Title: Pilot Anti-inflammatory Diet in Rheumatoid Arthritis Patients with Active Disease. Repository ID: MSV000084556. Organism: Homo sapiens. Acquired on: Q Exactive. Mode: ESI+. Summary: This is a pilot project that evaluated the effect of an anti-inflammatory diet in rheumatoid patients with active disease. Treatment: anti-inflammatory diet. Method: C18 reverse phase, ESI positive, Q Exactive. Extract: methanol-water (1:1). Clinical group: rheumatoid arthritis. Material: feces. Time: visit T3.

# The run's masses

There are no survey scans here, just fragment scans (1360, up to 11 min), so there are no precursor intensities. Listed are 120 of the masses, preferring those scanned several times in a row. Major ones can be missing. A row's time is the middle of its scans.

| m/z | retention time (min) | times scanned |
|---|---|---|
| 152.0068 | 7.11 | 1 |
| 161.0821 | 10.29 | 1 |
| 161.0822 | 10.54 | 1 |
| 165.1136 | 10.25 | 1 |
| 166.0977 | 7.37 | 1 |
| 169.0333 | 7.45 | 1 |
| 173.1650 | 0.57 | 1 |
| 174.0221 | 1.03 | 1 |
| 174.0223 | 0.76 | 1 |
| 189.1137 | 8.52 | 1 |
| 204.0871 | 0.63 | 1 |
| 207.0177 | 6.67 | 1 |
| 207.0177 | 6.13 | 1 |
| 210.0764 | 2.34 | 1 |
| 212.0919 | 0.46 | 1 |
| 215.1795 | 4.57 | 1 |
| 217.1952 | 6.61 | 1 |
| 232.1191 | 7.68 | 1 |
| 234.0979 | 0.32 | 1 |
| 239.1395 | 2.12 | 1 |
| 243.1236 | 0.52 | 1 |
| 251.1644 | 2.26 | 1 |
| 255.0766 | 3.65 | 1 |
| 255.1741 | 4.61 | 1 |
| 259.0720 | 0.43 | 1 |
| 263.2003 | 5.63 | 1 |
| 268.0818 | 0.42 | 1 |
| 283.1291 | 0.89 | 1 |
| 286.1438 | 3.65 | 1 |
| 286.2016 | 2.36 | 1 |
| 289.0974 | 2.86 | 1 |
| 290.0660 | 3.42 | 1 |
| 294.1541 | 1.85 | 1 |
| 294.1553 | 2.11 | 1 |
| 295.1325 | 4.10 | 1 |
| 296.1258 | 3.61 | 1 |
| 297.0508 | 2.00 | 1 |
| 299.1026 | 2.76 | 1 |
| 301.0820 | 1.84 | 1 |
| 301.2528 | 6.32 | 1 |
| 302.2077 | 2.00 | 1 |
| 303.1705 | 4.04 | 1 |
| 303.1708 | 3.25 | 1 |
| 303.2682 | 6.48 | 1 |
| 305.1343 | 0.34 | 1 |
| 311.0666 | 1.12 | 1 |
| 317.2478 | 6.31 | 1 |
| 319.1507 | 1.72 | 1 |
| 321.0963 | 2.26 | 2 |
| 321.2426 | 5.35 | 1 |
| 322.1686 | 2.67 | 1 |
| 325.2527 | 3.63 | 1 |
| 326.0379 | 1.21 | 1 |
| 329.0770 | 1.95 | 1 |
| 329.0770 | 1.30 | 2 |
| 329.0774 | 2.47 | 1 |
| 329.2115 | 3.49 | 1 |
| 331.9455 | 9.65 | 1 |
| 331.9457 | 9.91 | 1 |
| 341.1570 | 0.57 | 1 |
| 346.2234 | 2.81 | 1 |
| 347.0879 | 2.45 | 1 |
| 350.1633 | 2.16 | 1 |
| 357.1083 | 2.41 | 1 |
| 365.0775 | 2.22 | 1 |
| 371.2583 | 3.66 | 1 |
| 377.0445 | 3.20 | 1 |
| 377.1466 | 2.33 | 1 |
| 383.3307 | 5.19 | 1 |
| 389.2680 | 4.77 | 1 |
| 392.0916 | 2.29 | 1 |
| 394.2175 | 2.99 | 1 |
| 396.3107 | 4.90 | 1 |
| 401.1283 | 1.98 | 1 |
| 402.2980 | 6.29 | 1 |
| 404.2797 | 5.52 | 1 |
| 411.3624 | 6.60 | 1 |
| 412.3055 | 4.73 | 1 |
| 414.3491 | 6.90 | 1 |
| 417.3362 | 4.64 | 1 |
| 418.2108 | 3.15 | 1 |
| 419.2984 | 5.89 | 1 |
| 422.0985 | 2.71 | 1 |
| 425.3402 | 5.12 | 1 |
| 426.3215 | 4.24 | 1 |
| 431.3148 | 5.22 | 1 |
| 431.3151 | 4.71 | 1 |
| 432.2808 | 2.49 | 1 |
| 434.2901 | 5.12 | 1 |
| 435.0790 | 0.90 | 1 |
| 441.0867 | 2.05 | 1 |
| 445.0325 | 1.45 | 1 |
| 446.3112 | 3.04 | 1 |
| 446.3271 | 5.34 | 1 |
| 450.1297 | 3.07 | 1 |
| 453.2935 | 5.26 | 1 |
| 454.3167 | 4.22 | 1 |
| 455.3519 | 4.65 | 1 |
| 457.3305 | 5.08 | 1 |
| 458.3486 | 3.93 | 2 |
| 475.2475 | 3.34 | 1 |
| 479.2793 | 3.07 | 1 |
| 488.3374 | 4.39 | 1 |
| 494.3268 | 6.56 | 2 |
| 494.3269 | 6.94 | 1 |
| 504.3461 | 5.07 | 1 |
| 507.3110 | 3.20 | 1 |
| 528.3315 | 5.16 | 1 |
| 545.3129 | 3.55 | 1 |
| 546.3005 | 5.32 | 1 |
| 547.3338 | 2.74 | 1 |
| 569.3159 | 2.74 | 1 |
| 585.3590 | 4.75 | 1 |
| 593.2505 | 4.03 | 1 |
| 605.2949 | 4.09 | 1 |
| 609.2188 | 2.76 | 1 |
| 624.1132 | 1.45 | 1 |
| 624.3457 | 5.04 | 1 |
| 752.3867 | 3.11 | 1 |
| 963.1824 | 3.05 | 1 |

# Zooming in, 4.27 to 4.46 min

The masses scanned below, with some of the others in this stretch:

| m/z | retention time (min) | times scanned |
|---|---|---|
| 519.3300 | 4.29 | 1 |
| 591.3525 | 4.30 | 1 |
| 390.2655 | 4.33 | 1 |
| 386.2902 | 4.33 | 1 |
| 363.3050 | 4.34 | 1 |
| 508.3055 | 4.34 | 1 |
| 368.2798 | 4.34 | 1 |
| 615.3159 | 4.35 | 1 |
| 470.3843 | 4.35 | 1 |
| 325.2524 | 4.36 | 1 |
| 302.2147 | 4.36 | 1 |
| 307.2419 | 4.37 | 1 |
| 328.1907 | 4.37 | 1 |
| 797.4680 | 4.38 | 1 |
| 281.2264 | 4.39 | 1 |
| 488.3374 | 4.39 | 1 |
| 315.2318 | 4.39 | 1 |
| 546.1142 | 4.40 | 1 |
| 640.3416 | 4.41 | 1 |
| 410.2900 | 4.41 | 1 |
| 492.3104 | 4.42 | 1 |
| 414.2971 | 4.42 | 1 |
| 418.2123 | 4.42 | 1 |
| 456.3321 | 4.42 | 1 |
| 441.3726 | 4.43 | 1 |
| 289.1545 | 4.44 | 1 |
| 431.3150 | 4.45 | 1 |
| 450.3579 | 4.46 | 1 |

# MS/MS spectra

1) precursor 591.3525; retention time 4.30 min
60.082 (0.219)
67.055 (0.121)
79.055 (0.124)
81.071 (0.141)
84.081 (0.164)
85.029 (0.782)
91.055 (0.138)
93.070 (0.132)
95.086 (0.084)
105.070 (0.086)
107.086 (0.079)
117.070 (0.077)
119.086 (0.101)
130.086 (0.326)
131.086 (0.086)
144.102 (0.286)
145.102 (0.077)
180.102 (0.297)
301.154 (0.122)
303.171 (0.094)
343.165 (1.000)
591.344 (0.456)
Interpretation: By mass alone: 145.102 C11H13+, 144.102 C7H14NO2+, 131.086 C10H11+, 130.086 C6H12NO2+, 119.086 C9H11+, 117.070 C9H9+, 107.086 C8H11+, 105.070 C8H9+, 95.086 C7H11+, 93.070 C7H9+, 91.055 C7H7+, 85.029 C4H5O2+, 84.081 C5H10N+, 81.071 C6H9+, 79.055 C6H7+, 67.055 C5H7+.

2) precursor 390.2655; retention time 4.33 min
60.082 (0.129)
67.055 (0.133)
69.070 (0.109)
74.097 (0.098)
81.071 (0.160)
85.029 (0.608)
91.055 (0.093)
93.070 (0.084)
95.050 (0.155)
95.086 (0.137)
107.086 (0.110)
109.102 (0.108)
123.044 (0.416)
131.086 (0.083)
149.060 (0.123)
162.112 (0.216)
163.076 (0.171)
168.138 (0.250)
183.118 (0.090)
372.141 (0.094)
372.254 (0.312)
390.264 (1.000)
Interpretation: Ion formula probably C23H36NO4+. A better scan would help confirm this.
Assigned peaks: 390.264 precursor; 372.254 C23H34NO3+ loss of H2O; 183.118 C14H15+; 168.138 C10H18NO+; 163.076 C10H11O2+; 162.112 C7H16NO3+; 149.060 C9H9O2+; 131.086 C10H11+; 123.044 C7H7O2+; 109.102 C8H13+; 107.086 C8H11+; 95.086 C7H11+; 95.050 C6H7O+; 93.070 C7H9+; 91.055 C7H7+; 85.029 C4H5O2+; 81.071 C6H9+; 74.097 C4H12N+; 69.070 C5H9+; 67.055 C5H7+; 60.082 C3H10N+

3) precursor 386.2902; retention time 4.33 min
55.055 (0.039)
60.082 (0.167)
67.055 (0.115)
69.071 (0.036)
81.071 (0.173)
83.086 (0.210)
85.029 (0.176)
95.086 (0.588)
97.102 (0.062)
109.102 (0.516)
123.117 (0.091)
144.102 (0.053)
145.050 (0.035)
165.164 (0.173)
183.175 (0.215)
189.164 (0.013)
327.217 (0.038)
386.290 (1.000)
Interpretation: Likely formula C21H39NO5 ([M+H]+, ion C21H40NO5+).
Assigned peaks: 386.290 precursor; 327.217 C18H31O5+ loss of C3H9N; 183.175 C12H23O+; 165.164 C12H21+; 145.050 C6H9O4+; 144.102 C7H14NO2+; 123.117 C9H15+; 109.102 C8H13+; 97.102 C7H13+; 95.086 C7H11+; 85.029 C4H5O2+; 83.086 C6H11+; 81.071 C6H9+; 69.071 C5H9+; 67.055 C5H7+; 60.082 C3H10N+; 55.055 C4H7+

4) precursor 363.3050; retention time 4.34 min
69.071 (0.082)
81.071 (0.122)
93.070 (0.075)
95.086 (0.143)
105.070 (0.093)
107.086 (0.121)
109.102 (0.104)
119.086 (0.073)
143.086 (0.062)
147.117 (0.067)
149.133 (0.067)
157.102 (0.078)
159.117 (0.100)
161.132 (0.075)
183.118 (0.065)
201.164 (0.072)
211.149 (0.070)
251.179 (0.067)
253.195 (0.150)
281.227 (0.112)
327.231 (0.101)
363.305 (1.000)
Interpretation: The ion is C27H39+. This ion alone may not settle the call.
Assigned peaks: 363.305 precursor; 281.227 C21H29+ loss of C6H10; 253.195 C19H25+; 211.149 C16H19+; 201.164 C15H21+; 183.118 C14H15+; 161.132 C12H17+; 159.117 C12H15+; 157.102 C12H13+; 149.133 C11H17+; 147.117 C11H15+; 143.086 C11H11+; 119.086 C9H11+; 109.102 C8H13+; 107.086 C8H11+; 105.070 C8H9+; 95.086 C7H11+; 93.070 C7H9+; 81.071 C6H9+; 69.071 C5H9+

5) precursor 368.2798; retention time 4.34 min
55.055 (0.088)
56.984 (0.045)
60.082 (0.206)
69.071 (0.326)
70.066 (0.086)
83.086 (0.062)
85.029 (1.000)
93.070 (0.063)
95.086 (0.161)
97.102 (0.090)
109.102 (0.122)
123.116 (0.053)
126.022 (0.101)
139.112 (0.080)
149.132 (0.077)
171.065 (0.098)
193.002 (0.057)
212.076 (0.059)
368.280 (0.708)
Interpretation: Comes out with scan 3, and the two masses fit one molecule, C21H39NO5, as [M+H]+ there and [M+H-H2O]+ here. So this ion is probably C21H38NO4+.
Assigned peaks: 368.280 precursor; 171.065 C8H11O4+; 149.132 C11H17+; 139.112 C9H15O+; 123.116 C9H15+; 109.102 C8H13+; 97.102 C7H13+; 95.086 C7H11+; 93.070 C7H9+; 85.029 C4H5O2+; 83.086 C6H11+; 70.066 C4H8N+; 69.071 C5H9+; 60.082 C3H10N+; 55.055 C4H7+

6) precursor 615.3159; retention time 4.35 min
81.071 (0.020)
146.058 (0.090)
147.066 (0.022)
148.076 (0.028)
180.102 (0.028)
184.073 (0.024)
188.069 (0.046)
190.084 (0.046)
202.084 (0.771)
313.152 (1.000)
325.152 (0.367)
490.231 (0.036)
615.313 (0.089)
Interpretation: [M+Na]+ of C33H44N4O6, probably Urobilinogen, CCC1=C(C)C(Cc2[nH]c(Cc3[nH]c(CC4NC(=O)C(C)=C4CC)c(C)c3CCC(=O)O)c(CCC(=O)O)c2C)NC1=O. Class: Tetrapyrroles and derivatives.
Chance of each structure for C33H44N4O6 [M+Na]+: Urobilinogen, CCC1=C(C)C(Cc2[nH]c(Cc3[nH]c(CC4NC(=O)C(C)=C4CC)c(C)c3CCC(=O)O)c(CCC(=O)O)c2C)NC1=O: 0.74; CCC1=C(C)C(Cc2[nH]c(Cc3[nH]c(CC4NC(=O)C(CC)=C4C)c(C)c3CCC(=O)O)c(CCC(=O)O)c2C)NC1=O: 0.08; none of these: 0.18
Assigned peaks: 615.313 precursor; 202.084 C10H13NNaO2+; 190.084 C9H13NNaO2+; 188.069 C9H11NNaO2+; 146.058 C7H9NNaO+

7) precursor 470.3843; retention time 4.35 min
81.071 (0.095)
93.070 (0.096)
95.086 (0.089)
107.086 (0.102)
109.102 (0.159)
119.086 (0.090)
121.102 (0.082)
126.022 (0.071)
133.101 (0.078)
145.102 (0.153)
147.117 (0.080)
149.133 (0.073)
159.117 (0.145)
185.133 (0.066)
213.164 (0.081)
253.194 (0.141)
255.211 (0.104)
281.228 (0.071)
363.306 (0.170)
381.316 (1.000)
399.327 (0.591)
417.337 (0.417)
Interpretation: Likely formula C27H48O5 ([M+NH4]+, ion C27H52NO5+). Class: Steroids and steroid derivatives.
Chance of each structure for C27H48O5 [M+NH4]+: 5beta-Bufol, CC(CCCC(C)(O)CO)C1CCC2C3C(O)CC4CC(O)CCC4(C)C3CC(O)C12C: 0.14; 5b-Cholestane-3a,7a,12a,24,25-pentol, CC(CCC(O)C(C)(C)O)C1CCC2C3C(O)CC4CC(O)CCC4(C)C3CC(O)C12C: 0.08; 5b-Cholestane-3a,7a,12a,23R,25-pentol, CC(CC(O)CC(C)(C)O)C1CCC2C3C(O)CC4CC(O)CCC4(C)C3CC(O)C12C: 0.05; 5beta-cholestane-3alpha,7alpha,12alpha,24,26-pentol, CC(CO)C(O)CCC(C)C1CCC2C3C(O)CC4CC(O)CCC4(C)C3CC(O)C12C: 0.04; none of these: 0.69
Assigned peaks: 417.337 C27H45O3+ loss of 2 H2O + NH3; 399.327 C27H43O2+; 381.316 C27H41O+; 255.211 C19H27+; 213.164 C16H21+; 185.133 C14H17+; 159.117 C12H15+; 149.133 C11H17+; 147.117 C11H15+; 145.102 C11H13+; 133.101 C10H13+; 121.102 C9H13+; 119.086 C9H11+; 109.102 C8H13+; 107.086 C8H11+; 95.086 C7H11+; 93.070 C7H9+; 81.071 C6H9+

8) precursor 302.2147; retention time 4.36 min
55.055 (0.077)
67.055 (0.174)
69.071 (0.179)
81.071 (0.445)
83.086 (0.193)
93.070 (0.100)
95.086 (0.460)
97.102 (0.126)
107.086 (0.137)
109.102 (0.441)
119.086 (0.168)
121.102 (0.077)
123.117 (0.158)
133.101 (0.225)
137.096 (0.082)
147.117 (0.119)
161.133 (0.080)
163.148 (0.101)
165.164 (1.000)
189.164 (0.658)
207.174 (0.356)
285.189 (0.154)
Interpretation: Ion formula probably C16H32NO2S+.
Assigned peaks: 285.189 C16H29O2S+ loss of NH3; 207.174 C14H23O+; 189.164 C14H21+; 165.164 C12H21+; 163.148 C12H19+; 161.133 C12H17+; 147.117 C11H15+; 137.096 C9H13O+; 133.101 C10H13+; 123.117 C9H15+; 121.102 C9H13+; 119.086 C9H11+; 109.102 C8H13+; 107.086 C8H11+; 97.102 C7H13+; 95.086 C7H11+; 93.070 C7H9+; 83.086 C6H11+; 81.071 C6H9+; 69.071 C5H9+; 67.055 C5H7+; 55.055 C4H7+

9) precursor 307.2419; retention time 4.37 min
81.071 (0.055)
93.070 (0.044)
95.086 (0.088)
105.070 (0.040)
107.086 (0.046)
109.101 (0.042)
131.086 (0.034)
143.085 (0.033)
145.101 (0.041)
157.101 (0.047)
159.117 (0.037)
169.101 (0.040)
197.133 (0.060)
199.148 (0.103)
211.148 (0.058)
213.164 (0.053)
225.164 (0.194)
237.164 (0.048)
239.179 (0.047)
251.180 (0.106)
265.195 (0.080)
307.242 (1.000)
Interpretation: Tentative formulas, best first: C23H31+, score 0.89. If C23H31+: fragments: 265.195 C20H25+, 251.180 C19H23+, 239.179 C18H23+, 237.164 C18H21+, 225.164 C17H21+, 213.164 C16H21+, 211.148 C16H19+, 199.148 C15H19+, 197.133 C15H17+, 169.101 C13H13+, 159.117 C12H15+, 157.101 C12H13+, 145.101 C11H13+, 143.085 C11H11+, 131.086 C10H11+, 109.101 C8H13+, 107.086 C8H11+, 105.070 C8H9+, 95.086 C7H11+, 93.070 C7H9+, 81.071 C6H9+. Precursor loses C3H6 to 265.195, C4H8 to 251.180, C5H8 to 239.179.

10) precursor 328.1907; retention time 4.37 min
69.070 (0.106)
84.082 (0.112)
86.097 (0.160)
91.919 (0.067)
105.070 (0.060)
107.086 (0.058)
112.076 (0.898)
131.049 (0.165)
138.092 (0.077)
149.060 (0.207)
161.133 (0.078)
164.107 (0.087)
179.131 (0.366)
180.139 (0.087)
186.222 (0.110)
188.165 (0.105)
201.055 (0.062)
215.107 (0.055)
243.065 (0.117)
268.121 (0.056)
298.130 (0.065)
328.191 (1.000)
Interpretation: The ion is C20H26NO3+.
Assigned peaks: 328.191 precursor; 215.107 C14H15O2+; 201.055 C12H9O3+; 180.139 C11H18NO+; 179.131 C11H17NO+•; 164.107 C10H14NO+; 161.133 C12H17+; 149.060 C9H9O2+; 138.092 C8H12NO+; 131.049 C9H7O+; 112.076 C6H10NO+; 107.086 C8H11+; 105.070 C8H9+; 86.097 C5H12N+; 84.082 C5H10N+; 69.070 C5H9+

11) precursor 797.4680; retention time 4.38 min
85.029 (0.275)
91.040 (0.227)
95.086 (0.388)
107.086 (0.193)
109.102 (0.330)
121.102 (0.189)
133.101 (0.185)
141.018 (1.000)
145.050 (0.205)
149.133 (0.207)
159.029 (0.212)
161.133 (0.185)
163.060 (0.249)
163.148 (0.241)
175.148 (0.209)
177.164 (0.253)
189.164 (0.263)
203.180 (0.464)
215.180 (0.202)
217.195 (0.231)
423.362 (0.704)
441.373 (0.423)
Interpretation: Tentatively Soyasaponin III, CC1(C)CC(O)C2(C)CCC3(C)C(=CCC4C5(C)CCC(OC6OC(C(=O)O)C(O)C(O)C6OC6OC(CO)C(O)C(O)C6O)C(C)(CO)C5CCC43C)C2C1 or a related isomer (C42H68O14, [M+H]+).
Chance of each structure for C42H68O14 [M+H]+: Soyasaponin III, CC1(C)CC(O)C2(C)CCC3(C)C(=CCC4C5(C)CCC(OC6OC(C(=O)O)C(O)C(O)C6OC6OC(CO)C(O)C(O)C6O)C(C)(CO)C5CCC43C)C2C1: 0.29; none of these: 0.71
Assigned peaks: 441.373 C30H49O2+; 423.362 C30H47O+; 217.195 C16H25+; 215.180 C16H23+; 203.180 C15H23+; 189.164 C14H21+; 177.164 C13H21+; 175.148 C13H19+; 163.148 C12H19+; 163.060 C6H11O5+; 161.133 C12H17+; 159.029 C6H7O5+; 149.133 C11H17+; 145.050 C6H9O4+; 141.018 C6H5O4+; 133.101 C10H13+; 121.102 C9H13+; 109.102 C8H13+; 107.086 C8H11+; 95.086 C7H11+; 91.040 C3H7O3+; 85.029 C4H5O2+

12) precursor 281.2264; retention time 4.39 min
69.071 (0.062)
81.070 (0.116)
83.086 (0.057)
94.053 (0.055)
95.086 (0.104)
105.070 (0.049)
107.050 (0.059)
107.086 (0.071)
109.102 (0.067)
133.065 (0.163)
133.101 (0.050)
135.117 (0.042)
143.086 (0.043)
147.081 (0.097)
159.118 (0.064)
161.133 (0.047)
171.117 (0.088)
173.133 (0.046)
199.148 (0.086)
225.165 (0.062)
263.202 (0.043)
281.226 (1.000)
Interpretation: Ion formula probably C21H29+.
Assigned peaks: 281.226 precursor; 225.165 C17H21+ loss of C4H8; 199.148 C15H19+ loss of C6H10; 173.133 C13H17+; 171.117 C13H15+; 161.133 C12H17+; 159.118 C12H15+; 143.086 C11H11+; 135.117 C10H15+; 133.101 C10H13+; 109.102 C8H13+; 107.086 C8H11+; 105.070 C8H9+; 95.086 C7H11+; 83.086 C6H11+; 81.070 C6H9+; 69.071 C5H9+

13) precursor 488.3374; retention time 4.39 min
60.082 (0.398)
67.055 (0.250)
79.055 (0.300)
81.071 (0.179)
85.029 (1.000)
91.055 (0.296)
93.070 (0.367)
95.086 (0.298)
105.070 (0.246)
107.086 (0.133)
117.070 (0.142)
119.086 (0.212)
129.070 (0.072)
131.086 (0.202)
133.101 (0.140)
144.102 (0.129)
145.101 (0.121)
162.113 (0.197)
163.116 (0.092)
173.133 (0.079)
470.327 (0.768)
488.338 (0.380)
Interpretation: Likely formula C29H45NO5 ([M+H]+, ion C29H46NO5+).
Assigned peaks: 488.338 precursor; 470.327 C29H44NO4+ loss of H2O; 173.133 C13H17+; 162.113 C7H16NO3+; 145.101 C11H13+; 144.102 C7H14NO2+; 133.101 C10H13+; 131.086 C10H11+; 129.070 C10H9+; 119.086 C9H11+; 117.070 C9H9+; 107.086 C8H11+; 105.070 C8H9+; 95.086 C7H11+; 93.070 C7H9+; 91.055 C7H7+; 85.029 C4H5O2+; 81.071 C6H9+; 79.055 C6H7+; 67.055 C5H7+; 60.082 C3H10N+

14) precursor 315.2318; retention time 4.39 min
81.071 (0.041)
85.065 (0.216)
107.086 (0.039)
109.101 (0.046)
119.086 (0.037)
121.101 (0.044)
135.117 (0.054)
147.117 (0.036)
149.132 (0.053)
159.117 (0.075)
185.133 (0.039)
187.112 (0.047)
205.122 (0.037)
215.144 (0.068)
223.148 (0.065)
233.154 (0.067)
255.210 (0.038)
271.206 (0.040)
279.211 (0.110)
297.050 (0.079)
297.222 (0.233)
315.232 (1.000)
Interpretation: The ion is C21H31O2+.
Assigned peaks: 315.232 precursor; 297.222 C21H29O+ loss of H2O; 279.211 C21H27+ loss of 2 H2O; 271.206 C19H27O+ loss of C2H4O; 233.154 C15H21O2+ loss of C6H10; 215.144 C15H19O+; 205.122 C13H17O2+; 187.112 C13H15O+; 185.133 C14H17+; 159.117 C12H15+; 149.132 C11H17+; 147.117 C11H15+; 135.117 C10H15+; 121.101 C9H13+; 119.086 C9H11+; 109.101 C8H13+; 107.086 C8H11+; 85.065 C5H9O+; 81.071 C6H9+

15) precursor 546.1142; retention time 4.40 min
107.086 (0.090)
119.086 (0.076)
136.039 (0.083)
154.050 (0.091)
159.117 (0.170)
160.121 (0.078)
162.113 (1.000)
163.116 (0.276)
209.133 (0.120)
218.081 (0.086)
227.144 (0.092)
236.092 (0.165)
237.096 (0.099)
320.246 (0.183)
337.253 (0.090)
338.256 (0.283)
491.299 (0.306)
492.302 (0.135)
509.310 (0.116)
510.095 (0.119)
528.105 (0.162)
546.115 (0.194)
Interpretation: Precursor loses H2O to 528.105, 2 H2O to 510.095. By mass alone: 162.113 C7H16NO3+, 159.117 C12H15+, 154.050 C7H8NO3+, 119.086 C9H11+, 107.086 C8H11+.

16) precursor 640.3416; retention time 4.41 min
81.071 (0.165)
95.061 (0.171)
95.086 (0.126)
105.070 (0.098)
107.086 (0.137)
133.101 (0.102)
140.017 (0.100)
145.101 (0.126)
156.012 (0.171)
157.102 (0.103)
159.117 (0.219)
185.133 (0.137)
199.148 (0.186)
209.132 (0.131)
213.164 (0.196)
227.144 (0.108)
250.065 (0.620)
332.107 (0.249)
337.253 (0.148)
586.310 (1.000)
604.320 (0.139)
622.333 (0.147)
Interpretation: Tentative formulas, best first: C33H44F2N7O4+, score 0.42; C36H43FN7O3+, score 0.42; C35H50N3O6S+, score 0.16. Precursor loses H2O to 622.333, 2 H2O to 604.320, 3 H2O to 586.310. By mass alone: 159.117 C12H15+, 157.102 C12H13+, 145.101 C11H13+, 133.101 C10H13+, 107.086 C8H11+, 105.070 C8H9+, 95.086 C7H11+, 95.061 C5H7N2+, 81.071 C6H9+.

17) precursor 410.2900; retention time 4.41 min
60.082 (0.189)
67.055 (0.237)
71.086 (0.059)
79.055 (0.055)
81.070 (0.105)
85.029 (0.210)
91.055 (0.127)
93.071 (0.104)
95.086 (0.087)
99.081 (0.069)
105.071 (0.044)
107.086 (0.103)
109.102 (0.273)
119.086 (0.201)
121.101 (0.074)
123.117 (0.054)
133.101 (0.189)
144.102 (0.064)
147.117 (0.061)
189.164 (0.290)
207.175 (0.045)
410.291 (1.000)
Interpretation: acylcarnitine; CAR 16:3;O; C23H39NO5; [M+H]+.
Assigned peaks: 410.291 precursor; 207.175 C14H23O+; 189.164 C14H21+; 147.117 C11H15+; 144.102 C7H14NO2+; 133.101 C10H13+; 123.117 C9H15+; 121.101 C9H13+; 119.086 C9H11+; 109.102 C8H13+; 107.086 C8H11+; 105.071 C8H9+; 99.081 C6H11O+; 95.086 C7H11+; 93.071 C7H9+; 91.055 C7H7+; 85.029 C4H5O2+; 81.070 C6H9+; 79.055 C6H7+; 71.086 C5H11+; 67.055 C5H7+; 60.082 C3H10N+

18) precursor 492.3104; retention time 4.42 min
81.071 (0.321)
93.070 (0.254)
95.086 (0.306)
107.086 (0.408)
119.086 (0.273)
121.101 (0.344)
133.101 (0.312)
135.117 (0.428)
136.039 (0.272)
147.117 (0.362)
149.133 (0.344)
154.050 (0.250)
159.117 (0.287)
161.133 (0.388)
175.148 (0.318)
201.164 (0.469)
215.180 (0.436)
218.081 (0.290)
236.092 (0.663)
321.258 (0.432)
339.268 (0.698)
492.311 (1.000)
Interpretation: Likely formula C31H45NO6 ([M+H-2H2O]+, ion C31H42NO4+).
Chance of each structure for C31H45NO6 [M+H-2H2O]+: CC(CCC(=O)Nc1ccc(O)c(C(=O)O)c1)C1CCC2C3CCC4CC(O)CCC4(C)C3CC(O)C12C (in silico): 0.12; CC(CCC(=O)Nc1ccc(O)c(C(=O)O)c1)C1CCC2C3C(O)CC4CC(O)CCC4(C)C3CCC12C: 0.05; none of these: 0.83
Assigned peaks: 492.311 precursor; 339.268 C24H35O+; 321.258 C24H33+; 236.092 C12H14NO4+; 218.081 C12H12NO3+; 215.180 C16H23+; 201.164 C15H21+; 175.148 C13H19+; 161.133 C12H17+; 159.117 C12H15+; 154.050 C7H8NO3+; 149.133 C11H17+; 147.117 C11H15+; 136.039 C7H6NO2+; 135.117 C10H15+; 133.101 C10H13+; 121.101 C9H13+; 119.086 C9H11+; 107.086 C8H11+; 95.086 C7H11+; 93.070 C7H9+; 81.071 C6H9+

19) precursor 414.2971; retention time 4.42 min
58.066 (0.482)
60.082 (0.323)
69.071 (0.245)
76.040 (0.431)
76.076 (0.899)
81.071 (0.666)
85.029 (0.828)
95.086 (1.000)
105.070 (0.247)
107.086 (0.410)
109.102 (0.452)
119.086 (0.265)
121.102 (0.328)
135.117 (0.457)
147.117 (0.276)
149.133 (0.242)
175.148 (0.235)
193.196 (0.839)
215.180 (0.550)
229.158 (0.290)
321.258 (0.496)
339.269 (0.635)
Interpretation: Tentative formulas, best first: C19H45NO6P+, score 0.16. By mass alone: 149.133 C11H17+, 147.117 C11H15+, 135.117 C10H15+, 121.102 C9H13+, 119.086 C9H11+, 109.102 C8H13+, 107.086 C8H11+, 105.070 C8H9+, 95.086 C7H11+, 85.029 C4H5O2+, 81.071 C6H9+, 76.076 C3H10NO+, 76.040 C2H6NO2+, 69.071 C5H9+, 60.082 C3H10N+.

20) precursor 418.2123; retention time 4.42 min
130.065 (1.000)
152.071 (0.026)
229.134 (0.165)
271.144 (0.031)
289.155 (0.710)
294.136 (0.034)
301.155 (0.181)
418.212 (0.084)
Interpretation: Likely formula C25H27N3O3 ([M+H]+, ion C25H28N3O3+).
Assigned peaks: 418.212 precursor; 301.155 C17H21N2O3+; 289.155 C16H21N2O3+; 229.134 C14H17N2O+; 130.065 C9H8N+

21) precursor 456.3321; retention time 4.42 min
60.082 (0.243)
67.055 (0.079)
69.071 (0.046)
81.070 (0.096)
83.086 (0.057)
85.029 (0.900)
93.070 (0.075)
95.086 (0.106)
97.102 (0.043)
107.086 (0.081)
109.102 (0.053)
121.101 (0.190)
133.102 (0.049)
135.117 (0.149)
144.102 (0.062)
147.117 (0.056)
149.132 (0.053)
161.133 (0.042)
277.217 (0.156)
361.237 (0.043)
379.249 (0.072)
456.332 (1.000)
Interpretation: CAR 18:2;O2, C25H45NO6, [M+H]+; acylcarnitine by its class-specific fragments.
Assigned peaks: 456.332 precursor; 379.249 C22H35O5+; 361.237 C22H33O4+; 277.217 C18H29O2+; 161.133 C12H17+; 149.132 C11H17+; 147.117 C11H15+; 144.102 C7H14NO2+; 135.117 C10H15+; 133.102 C10H13+; 121.101 C9H13+; 109.102 C8H13+; 107.086 C8H11+; 97.102 C7H13+; 95.086 C7H11+; 93.070 C7H9+; 85.029 C4H5O2+; 83.086 C6H11+; 81.070 C6H9+; 69.071 C5H9+; 67.055 C5H7+; 60.082 C3H10N+

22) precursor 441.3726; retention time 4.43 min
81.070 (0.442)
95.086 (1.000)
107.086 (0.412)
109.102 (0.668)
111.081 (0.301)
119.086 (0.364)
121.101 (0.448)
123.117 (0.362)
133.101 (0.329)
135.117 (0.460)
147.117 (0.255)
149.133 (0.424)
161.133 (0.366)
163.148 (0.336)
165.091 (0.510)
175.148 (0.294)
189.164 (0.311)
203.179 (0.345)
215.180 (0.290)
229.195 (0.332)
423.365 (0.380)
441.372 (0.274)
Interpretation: The ion is C30H49O2+. Class: Prenol lipids.
Assigned peaks: 441.372 precursor; 229.195 C17H25+; 215.180 C16H23+; 203.179 C15H23+; 189.164 C14H21+; 175.148 C13H19+; 165.091 C10H13O2+; 163.148 C12H19+; 161.133 C12H17+; 149.133 C11H17+; 147.117 C11H15+; 135.117 C10H15+; 133.101 C10H13+; 123.117 C9H15+; 121.101 C9H13+; 119.086 C9H11+; 111.081 C7H11O+; 109.102 C8H13+; 107.086 C8H11+; 95.086 C7H11+; 81.070 C6H9+

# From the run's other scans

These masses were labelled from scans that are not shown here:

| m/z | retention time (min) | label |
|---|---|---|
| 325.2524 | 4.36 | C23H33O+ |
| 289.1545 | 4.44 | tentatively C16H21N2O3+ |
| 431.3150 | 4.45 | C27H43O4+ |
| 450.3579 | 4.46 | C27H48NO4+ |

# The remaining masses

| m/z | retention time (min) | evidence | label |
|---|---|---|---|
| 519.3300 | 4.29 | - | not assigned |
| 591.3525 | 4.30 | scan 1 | not assigned |
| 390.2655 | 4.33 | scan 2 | tentatively C23H36NO4+ |
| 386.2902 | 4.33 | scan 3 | probably C21H39NO5 [M+H]+ |
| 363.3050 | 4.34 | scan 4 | probably C27H39+ |
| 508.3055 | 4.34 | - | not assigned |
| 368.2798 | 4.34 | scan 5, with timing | probably [M+H-H2O]+ of the molecule that gives 386.2902 (C21H39NO5) |
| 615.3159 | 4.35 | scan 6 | likely Urobilinogen, C33H44N4O6 [M+Na]+ |
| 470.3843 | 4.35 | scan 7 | probably C27H48O5 [M+NH4]+ |
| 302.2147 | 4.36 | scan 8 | tentatively C16H32NO2S+ |
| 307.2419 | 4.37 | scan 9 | not assigned |
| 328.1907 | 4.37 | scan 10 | C20H26NO3+ |
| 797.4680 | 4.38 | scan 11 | tentatively Soyasaponin III or an isomer, C42H68O14 [M+H]+ |
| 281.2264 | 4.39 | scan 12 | tentatively C21H29+ |
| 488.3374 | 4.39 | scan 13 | probably C29H45NO5 [M+H]+ |
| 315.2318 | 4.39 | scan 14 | C21H31O2+ |
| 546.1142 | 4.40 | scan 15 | not assigned |
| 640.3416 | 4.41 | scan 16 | not assigned |
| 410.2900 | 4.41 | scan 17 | CAR 16:3;O, C23H39NO5 [M+H]+ |
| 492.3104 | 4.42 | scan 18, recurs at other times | probably C31H45NO6 [M+H-2H2O]+ (perhaps background, or a peak's tail) |
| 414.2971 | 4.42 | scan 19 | not assigned |
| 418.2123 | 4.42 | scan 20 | probably C25H27N3O3 [M+H]+ |
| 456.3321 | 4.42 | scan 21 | CAR 18:2;O2, C25H45NO6 [M+H]+ |
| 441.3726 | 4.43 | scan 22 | C30H49O2+ |

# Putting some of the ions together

- At 4.33 min, 2 masses probably come from one molecule, C21H39NO5: 386.2902 [M+H]+ and 368.2798 [M+H-H2O]+.